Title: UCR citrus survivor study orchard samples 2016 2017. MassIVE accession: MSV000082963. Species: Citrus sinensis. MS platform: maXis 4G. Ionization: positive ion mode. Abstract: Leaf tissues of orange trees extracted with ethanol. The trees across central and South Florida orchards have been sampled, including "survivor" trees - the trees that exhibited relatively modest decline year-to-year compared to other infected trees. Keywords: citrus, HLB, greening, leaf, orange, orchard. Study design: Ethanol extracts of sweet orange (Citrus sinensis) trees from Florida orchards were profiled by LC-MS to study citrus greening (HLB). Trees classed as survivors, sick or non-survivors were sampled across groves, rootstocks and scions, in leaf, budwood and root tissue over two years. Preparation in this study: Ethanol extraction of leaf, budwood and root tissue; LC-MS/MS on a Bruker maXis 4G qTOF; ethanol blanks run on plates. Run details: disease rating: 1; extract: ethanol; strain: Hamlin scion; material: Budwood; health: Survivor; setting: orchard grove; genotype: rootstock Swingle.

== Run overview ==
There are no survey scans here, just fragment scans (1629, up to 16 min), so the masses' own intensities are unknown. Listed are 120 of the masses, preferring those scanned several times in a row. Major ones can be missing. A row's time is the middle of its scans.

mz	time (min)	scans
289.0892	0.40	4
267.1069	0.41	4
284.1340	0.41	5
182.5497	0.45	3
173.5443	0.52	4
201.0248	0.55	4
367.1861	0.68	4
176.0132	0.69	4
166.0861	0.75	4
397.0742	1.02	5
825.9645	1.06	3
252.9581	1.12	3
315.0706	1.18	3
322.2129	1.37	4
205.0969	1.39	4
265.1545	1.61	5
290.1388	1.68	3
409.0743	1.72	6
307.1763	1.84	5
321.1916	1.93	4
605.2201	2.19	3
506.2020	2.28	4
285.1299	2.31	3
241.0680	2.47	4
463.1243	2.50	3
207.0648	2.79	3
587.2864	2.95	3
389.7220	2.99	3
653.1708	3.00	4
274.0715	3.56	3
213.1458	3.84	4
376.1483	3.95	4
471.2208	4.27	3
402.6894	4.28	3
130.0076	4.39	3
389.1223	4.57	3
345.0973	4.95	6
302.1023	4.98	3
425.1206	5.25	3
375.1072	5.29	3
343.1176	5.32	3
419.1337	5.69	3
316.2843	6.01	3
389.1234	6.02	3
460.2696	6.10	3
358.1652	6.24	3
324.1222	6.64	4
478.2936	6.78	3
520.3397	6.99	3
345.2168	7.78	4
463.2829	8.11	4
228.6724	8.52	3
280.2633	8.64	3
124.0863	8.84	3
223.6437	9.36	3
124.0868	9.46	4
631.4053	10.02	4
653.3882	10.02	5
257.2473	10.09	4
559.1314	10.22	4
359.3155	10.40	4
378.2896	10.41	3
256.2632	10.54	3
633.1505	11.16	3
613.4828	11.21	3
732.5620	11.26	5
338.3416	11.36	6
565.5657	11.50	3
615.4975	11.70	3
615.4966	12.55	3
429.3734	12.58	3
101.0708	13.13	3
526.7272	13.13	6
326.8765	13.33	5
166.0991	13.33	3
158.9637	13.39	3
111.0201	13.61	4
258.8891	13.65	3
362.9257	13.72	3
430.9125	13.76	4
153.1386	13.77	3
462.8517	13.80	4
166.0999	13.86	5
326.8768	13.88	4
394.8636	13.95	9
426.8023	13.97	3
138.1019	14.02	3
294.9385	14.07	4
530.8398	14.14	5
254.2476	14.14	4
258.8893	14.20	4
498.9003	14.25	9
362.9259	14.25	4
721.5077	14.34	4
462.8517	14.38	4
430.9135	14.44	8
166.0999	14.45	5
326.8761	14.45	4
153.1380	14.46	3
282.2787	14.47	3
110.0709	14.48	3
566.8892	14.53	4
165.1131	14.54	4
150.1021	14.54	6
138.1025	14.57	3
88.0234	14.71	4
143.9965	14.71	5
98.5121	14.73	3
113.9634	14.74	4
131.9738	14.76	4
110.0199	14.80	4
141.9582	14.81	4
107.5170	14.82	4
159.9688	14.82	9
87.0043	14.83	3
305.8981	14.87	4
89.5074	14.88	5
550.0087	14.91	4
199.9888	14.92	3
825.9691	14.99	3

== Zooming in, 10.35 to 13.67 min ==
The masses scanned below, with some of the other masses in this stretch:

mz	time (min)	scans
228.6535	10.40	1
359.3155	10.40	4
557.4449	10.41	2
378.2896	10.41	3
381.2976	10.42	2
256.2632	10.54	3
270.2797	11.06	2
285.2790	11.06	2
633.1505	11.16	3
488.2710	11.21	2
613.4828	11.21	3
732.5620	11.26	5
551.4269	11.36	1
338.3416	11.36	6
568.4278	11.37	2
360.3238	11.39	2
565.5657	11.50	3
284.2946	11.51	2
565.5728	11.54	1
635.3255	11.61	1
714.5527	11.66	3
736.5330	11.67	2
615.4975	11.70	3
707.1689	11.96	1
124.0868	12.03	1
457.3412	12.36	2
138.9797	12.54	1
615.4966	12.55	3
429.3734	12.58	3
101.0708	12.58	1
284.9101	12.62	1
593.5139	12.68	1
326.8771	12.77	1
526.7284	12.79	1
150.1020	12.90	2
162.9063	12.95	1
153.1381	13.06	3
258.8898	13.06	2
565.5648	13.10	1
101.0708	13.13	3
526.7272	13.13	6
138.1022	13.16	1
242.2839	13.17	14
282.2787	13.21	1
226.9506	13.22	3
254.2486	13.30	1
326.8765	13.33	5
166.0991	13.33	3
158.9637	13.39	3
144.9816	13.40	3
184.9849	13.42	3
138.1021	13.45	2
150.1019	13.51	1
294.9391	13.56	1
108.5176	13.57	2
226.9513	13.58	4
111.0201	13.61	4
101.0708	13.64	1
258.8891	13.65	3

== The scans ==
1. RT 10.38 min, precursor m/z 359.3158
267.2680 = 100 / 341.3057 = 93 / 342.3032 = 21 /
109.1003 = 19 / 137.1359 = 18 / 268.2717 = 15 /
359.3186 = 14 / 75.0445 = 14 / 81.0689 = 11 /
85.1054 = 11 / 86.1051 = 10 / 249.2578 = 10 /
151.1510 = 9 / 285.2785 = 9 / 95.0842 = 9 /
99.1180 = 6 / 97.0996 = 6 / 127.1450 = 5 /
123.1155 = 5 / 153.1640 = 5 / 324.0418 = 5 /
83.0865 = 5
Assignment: The ion is C21H43O4+. Likely class: Glycerolipids.
Peaks:
- 359.3186 C21H43O4+ precursor
- 341.3057 C21H41O3+ (loss of H2O)
- 285.2785 C18H37O2+ (loss of C3H6O2)
- 267.2680 C18H35O+ (loss of C3H8O3)
- 249.2578 C18H33+
- 153.1640 C11H21+
- 123.1155 C9H15+
- 109.1003 C8H13+
- 99.1180 C7H15+
- 95.0842 C7H11+
- 83.0865 C6H11+
- 81.0689 C6H9+
- 75.0445 C3H7O2+

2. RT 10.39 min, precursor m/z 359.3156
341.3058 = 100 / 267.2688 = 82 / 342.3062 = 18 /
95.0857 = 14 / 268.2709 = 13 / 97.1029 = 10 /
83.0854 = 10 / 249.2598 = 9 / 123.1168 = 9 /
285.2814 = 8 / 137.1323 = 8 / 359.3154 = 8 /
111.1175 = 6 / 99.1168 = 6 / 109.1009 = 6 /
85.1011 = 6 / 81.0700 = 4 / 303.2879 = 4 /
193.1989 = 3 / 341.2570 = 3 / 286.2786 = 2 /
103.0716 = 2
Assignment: The ion is C21H43O4+.
Peaks:
- 359.3154 C21H43O4+ precursor
- 341.3058 C21H41O3+ (loss of H2O)
- 267.2688 C18H35O+ (loss of C3H8O3)
- 137.1323 C10H17+
- 123.1168 C9H15+
- 111.1175 C8H15+
- 109.1009 C8H13+
- 99.1168 C7H15+
- 95.0857 C7H11+
- 85.1011 C6H13+
- 83.0854 C6H11+
- 81.0700 C6H9+

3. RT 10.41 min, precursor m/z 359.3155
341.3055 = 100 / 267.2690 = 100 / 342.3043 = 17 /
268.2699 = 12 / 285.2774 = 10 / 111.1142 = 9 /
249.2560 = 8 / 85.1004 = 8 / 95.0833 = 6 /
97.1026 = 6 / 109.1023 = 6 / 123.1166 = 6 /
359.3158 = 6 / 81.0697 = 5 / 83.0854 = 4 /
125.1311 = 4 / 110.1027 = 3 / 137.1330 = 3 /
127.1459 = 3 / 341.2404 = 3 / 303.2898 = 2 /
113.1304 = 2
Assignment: The ion is C21H43O4+. Likely class: Glycerolipids.
Peaks:
- 359.3158 C21H43O4+ precursor
- 341.3055 C21H41O3+ (loss of H2O)
- 285.2774 C18H37O2+ (loss of C3H6O2)
- 267.2690 C18H35O+ (loss of C3H8O3)
- 249.2560 C18H33+
- 125.1311 C9H17+
- 123.1166 C9H15+
- 109.1023 C8H13+
- 85.1004 C6H13+
- 83.0854 C6H11+
- 81.0697 C6H9+

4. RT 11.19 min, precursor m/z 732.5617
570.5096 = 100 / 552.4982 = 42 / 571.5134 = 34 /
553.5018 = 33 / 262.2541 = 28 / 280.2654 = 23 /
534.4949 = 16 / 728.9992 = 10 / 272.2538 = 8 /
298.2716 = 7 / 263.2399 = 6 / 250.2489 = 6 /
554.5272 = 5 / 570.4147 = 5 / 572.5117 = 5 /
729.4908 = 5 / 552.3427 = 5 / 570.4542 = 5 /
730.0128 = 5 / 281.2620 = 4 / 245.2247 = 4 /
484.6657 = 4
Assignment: C40H78NO10+; most likely C40H77NO10 as [M+H]+. No structure assigned.
Peaks:
- 570.5096 C34H68NO5+
- 554.5272 C38H68NO+
- 553.5018 C38H65O2+
- 552.4982 C34H66NO4+
- 298.2716 C18H36NO2+
- 280.2654 C18H34NO+
- 262.2541 C18H32N+
- 245.2247 C18H29+

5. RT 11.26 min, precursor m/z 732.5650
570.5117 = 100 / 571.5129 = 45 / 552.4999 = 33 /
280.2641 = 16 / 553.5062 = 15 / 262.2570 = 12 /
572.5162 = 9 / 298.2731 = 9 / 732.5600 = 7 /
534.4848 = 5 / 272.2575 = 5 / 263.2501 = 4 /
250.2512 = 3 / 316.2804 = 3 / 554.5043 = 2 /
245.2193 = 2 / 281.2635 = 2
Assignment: C40H78NO10+; most likely C40H77NO10 as [M+H]+. No structure assigned.
Peaks:
- 732.5600 C40H78NO10+ precursor
- 570.5117 C34H68NO5+
- 552.4999 C34H66NO4+
- 534.4848 C34H64NO3+
- 298.2731 C18H36NO2+
- 280.2641 C18H34NO+
- 272.2575 C16H34NO2+

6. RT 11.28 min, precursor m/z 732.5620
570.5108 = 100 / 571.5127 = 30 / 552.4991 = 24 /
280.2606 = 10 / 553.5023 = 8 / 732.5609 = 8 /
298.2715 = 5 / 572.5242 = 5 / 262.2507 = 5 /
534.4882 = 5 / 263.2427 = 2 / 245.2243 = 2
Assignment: C40H78NO10+; most likely C40H77NO10 as [M+H]+. No structure assigned.
Peaks:
- 732.5609 C40H78NO10+ precursor
- 572.5242 C34H70NO5+
- 570.5108 C34H68NO5+
- 552.4991 C34H66NO4+
- 534.4882 C34H64NO3+
- 298.2715 C18H36NO2+
- 280.2606 C18H34NO+
- 262.2507 C18H32N+

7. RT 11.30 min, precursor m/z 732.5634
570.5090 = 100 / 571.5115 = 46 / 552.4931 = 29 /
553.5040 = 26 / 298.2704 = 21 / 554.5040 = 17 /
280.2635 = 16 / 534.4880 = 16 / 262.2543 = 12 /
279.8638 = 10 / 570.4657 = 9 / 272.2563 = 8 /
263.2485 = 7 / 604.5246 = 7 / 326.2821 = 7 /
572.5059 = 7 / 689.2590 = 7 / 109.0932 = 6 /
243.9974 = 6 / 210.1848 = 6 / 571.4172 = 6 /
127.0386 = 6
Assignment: C40H78NO10+; most likely C40H77NO10 as [M+H]+. No structure assigned.
Peaks:
- 604.5246 C38H70NO4+
- 572.5059 C37H66NO3+
- 571.4172 C32H59O8+
- 570.5090 C34H68NO5+
- 552.4931 C34H66NO4+
- 534.4880 C34H64NO3+
- 326.2821 C23H36N+
- 280.2635 C18H34NO+
- 272.2563 C16H34NO2+
- 262.2543 C18H32N+
- 210.1848 C13H24NO+
- 127.0386 C6H7O3+

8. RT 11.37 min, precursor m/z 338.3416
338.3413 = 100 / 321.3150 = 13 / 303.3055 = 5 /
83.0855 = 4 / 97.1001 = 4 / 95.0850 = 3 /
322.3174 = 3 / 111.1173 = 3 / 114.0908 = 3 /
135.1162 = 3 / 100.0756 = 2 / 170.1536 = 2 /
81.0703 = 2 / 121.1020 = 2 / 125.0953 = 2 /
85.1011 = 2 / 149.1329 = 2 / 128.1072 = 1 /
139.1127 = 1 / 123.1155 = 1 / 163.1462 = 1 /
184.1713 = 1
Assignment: FA 22:1 amide, C22H43NO, [M+H]+ (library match).
Peaks:
- 338.3413 C22H44NO+ precursor
- 321.3150 C22H41O+ (loss of NH3)
- 303.3055 C22H39+ (loss of H2O + NH3)
- 170.1536 C10H20NO+
- 149.1329 C11H17+
- 139.1127 C9H15O+
- 135.1162 C10H15+
- 128.1072 C7H14NO+
- 125.0953 C8H13O+
- 123.1155 C9H15+
- 121.1020 C9H13+
- 114.0908 C6H12NO+
- 111.1173 C8H15+
- 100.0756 C5H10NO+
- 97.1001 C7H13+
- 95.0850 C7H11+
- 85.1011 C6H13+
- 83.0855 C6H11+
- 81.0703 C6H9+

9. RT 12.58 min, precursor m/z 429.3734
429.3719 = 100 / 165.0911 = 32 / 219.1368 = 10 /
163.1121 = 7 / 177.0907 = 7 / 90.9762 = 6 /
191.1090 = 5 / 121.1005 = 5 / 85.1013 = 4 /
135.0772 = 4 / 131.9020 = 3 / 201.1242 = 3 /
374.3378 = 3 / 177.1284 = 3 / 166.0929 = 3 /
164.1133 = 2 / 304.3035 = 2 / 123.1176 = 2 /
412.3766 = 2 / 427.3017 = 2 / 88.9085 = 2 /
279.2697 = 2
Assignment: The ion is C29H49O2+.
Peaks:
- 429.3719 C29H49O2+ precursor
- 279.2697 C19H35O+
- 219.1368 C14H19O2+
- 177.1284 C12H17O+
- 177.0907 C11H13O2+
- 165.0911 C10H13O2+
- 163.1121 C11H15O+
- 123.1176 C9H15+
- 121.1005 C9H13+
- 85.1013 C6H13+

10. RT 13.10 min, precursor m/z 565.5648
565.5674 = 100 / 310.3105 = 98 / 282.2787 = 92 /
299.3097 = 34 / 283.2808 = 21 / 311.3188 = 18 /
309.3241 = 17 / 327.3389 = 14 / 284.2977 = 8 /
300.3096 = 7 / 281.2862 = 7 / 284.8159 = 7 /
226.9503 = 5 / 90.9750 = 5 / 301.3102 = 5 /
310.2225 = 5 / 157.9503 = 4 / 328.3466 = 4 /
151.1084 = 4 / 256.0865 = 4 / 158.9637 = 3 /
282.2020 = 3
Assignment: [M+H]+ of C36H72N2O2; probably N-[2-(hexadecanoylamino)ethyl]octadecanamide, CCCCCCCCCCCCCCCCCC(=O)NCCNC(=O)CCCCCCCCCCCCCCC or a near isomer.
Peaks:
- 565.5674 C36H73N2O2+ precursor
- 327.3389 C20H43N2O+
- 310.3105 C20H40NO+
- 309.3241 C20H41N2+
- 301.3102 C19H41O2+
- 282.2787 C18H36NO+

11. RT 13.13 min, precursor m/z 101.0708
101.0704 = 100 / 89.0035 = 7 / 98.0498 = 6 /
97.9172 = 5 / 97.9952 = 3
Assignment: Tentative composition C4H9N2O+.

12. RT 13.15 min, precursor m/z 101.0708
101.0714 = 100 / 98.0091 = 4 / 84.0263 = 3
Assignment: Tentative composition C4H9N2O+. A better scan would help confirm this.

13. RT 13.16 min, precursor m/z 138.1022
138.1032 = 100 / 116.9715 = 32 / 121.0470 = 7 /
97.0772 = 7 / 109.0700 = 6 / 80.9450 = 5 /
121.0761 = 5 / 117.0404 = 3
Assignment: Tentative composition C7H12N3+.

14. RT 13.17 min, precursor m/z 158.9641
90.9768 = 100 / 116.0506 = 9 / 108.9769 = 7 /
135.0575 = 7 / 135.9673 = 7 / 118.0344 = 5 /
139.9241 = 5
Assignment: Likely salt cluster ion. A better scan would help confirm this.

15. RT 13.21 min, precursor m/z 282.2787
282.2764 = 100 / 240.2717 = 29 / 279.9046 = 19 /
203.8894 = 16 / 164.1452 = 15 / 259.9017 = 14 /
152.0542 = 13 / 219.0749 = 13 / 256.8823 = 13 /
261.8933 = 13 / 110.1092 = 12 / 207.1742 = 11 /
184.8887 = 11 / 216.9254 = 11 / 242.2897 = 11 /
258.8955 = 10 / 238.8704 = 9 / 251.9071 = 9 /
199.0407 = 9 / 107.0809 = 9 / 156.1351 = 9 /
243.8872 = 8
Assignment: Tentative composition C18H36NO+. A better scan would help confirm this. Some main peaks are unassigned, so the spectrum may be mixed.

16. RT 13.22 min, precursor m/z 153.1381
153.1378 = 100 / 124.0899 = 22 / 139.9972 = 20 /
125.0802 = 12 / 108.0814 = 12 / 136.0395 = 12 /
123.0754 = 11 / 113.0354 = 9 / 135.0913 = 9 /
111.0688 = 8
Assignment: Tentative composition C9H17N2+. A better scan would help confirm this.

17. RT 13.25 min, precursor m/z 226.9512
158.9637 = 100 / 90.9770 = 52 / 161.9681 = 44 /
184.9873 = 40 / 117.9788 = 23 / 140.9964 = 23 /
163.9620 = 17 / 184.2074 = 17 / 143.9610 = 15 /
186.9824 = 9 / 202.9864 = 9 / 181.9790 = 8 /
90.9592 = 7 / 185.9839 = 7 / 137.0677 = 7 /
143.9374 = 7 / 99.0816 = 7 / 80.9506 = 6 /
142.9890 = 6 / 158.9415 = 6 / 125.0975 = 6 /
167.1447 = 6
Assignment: Likely salt cluster ion.

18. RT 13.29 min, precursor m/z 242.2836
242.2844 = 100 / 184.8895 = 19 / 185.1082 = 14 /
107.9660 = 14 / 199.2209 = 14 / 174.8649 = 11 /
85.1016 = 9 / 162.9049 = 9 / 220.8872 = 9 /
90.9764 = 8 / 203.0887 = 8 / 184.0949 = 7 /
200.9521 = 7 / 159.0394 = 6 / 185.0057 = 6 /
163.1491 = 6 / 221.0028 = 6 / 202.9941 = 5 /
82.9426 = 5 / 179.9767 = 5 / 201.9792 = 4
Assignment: Tentative composition C16H36N+.

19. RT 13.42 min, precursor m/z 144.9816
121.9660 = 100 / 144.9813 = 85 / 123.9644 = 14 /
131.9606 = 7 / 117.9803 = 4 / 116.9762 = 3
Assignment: Likely inorganic or metal-containing ion.

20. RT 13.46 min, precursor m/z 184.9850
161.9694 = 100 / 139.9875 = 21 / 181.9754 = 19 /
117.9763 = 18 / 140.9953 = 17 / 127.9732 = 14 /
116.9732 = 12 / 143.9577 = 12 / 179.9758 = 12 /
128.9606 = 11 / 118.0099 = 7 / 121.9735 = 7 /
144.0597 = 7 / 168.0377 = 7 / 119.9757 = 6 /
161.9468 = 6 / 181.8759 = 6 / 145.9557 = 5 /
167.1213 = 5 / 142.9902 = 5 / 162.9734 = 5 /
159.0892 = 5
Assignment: Likely inorganic or metal-containing ion. A better scan would help confirm this.

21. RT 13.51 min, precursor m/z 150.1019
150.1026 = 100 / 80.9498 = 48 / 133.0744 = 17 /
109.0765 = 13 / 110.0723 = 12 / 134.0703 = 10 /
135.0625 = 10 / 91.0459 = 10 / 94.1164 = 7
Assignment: Tentative composition C8H12N3+. A better scan would help confirm this.

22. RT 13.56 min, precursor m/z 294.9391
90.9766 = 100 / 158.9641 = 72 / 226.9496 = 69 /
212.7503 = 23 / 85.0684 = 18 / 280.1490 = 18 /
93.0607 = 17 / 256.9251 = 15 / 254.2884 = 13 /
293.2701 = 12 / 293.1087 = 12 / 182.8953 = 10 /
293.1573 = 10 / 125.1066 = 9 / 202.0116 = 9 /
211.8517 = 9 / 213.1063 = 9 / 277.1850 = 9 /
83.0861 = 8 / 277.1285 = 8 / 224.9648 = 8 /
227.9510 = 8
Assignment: Likely salt cluster ion.

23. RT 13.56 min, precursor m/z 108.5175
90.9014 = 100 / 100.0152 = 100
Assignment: Likely inorganic or metal-containing ion. A better scan would help confirm this.

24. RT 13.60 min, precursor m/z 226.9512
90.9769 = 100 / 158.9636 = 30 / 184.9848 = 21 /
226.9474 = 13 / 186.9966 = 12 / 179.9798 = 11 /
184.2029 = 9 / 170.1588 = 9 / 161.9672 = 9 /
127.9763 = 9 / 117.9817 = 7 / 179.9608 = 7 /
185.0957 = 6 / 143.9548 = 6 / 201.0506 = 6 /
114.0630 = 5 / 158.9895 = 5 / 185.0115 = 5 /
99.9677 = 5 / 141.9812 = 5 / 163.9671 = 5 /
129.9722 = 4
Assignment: Likely salt cluster ion. A better scan would help confirm this.

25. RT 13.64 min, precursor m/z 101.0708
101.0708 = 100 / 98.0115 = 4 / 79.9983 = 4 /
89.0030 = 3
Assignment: Tentative composition C4H9N2O+. A better scan would help confirm this.

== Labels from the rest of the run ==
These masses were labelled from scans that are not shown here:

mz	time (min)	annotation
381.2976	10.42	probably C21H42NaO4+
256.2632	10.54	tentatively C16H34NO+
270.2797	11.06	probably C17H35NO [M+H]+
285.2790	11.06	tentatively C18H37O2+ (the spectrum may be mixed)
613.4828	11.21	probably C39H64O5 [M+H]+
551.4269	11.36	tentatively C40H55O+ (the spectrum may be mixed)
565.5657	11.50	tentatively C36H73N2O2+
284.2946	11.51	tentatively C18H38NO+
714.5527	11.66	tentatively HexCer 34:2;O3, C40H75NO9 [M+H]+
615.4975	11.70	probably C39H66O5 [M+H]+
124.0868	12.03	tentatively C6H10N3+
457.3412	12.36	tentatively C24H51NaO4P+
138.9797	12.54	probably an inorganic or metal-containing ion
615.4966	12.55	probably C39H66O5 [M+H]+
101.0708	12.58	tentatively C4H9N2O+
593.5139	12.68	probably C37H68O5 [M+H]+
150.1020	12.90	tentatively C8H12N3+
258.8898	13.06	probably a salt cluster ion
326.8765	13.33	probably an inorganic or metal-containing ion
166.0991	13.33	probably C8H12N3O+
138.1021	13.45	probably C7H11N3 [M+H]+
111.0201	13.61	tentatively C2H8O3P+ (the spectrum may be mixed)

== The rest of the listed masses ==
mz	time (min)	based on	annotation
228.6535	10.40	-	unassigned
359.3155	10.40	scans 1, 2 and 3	C21H43O4+
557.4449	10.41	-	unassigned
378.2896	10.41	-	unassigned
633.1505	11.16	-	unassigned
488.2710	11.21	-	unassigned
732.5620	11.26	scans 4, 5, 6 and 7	probably C40H77NO10 [M+H]+
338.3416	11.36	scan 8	putatively FA 22:1 amide, C22H43NO [M+H]+, usually a lab contaminant
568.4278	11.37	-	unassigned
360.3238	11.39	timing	probably [M+Na]+ of the molecule that gives 338.3416 (putatively FA 22:1 amide), usually a lab contaminant
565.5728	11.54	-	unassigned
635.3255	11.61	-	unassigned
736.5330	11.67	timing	probably [M+Na]+ of the molecule that gives 714.5527 (tentatively HexCer 34:2;O3)
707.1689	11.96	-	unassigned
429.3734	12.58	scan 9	C29H49O2+
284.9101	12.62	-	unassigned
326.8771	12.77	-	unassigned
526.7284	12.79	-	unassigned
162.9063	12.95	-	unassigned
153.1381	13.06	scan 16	tentatively C9H17N2+
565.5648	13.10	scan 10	likely N-[2-(hexadecanoylamino)ethyl]octadecanamide or an isomer, C36H72N2O2 [M+H]+, usually a lab contaminant
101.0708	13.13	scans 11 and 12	tentatively C4H9N2O+
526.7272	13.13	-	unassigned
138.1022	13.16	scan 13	tentatively C7H12N3+
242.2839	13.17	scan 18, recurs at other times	tentatively C16H36N+ (perhaps background, or a peak's tail)
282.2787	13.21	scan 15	tentatively C18H36NO+ (the spectrum may be mixed)
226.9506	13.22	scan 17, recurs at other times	probably a salt cluster ion (perhaps background, or a peak's tail)
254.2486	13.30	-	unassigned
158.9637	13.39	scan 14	probably a salt cluster ion
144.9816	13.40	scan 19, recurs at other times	probably an inorganic or metal-containing ion (perhaps background, or a peak's tail)
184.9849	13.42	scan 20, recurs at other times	probably an inorganic or metal-containing ion (perhaps background, or a peak's tail)
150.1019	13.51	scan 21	tentatively C8H12N3+
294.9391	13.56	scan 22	probably a salt cluster ion
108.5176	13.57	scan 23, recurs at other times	probably an inorganic or metal-containing ion (perhaps background, or a peak's tail)
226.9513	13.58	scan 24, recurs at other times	probably a salt cluster ion (perhaps background, or a peak's tail)
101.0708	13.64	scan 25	tentatively C4H9N2O+
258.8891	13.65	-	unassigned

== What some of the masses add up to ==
- At 11.36 min, 2 masses probably come from one molecule, putatively FA 22:1 amide (C22H43NO), usually a lab contaminant: 338.3416 [M+H]+ and 360.3238 [M+Na]+.
- At 11.66 min, 2 masses probably come from one molecule, tentatively HexCer 34:2;O3 (C40H75NO9): 714.5527 [M+H]+ and 736.5330 [M+Na]+.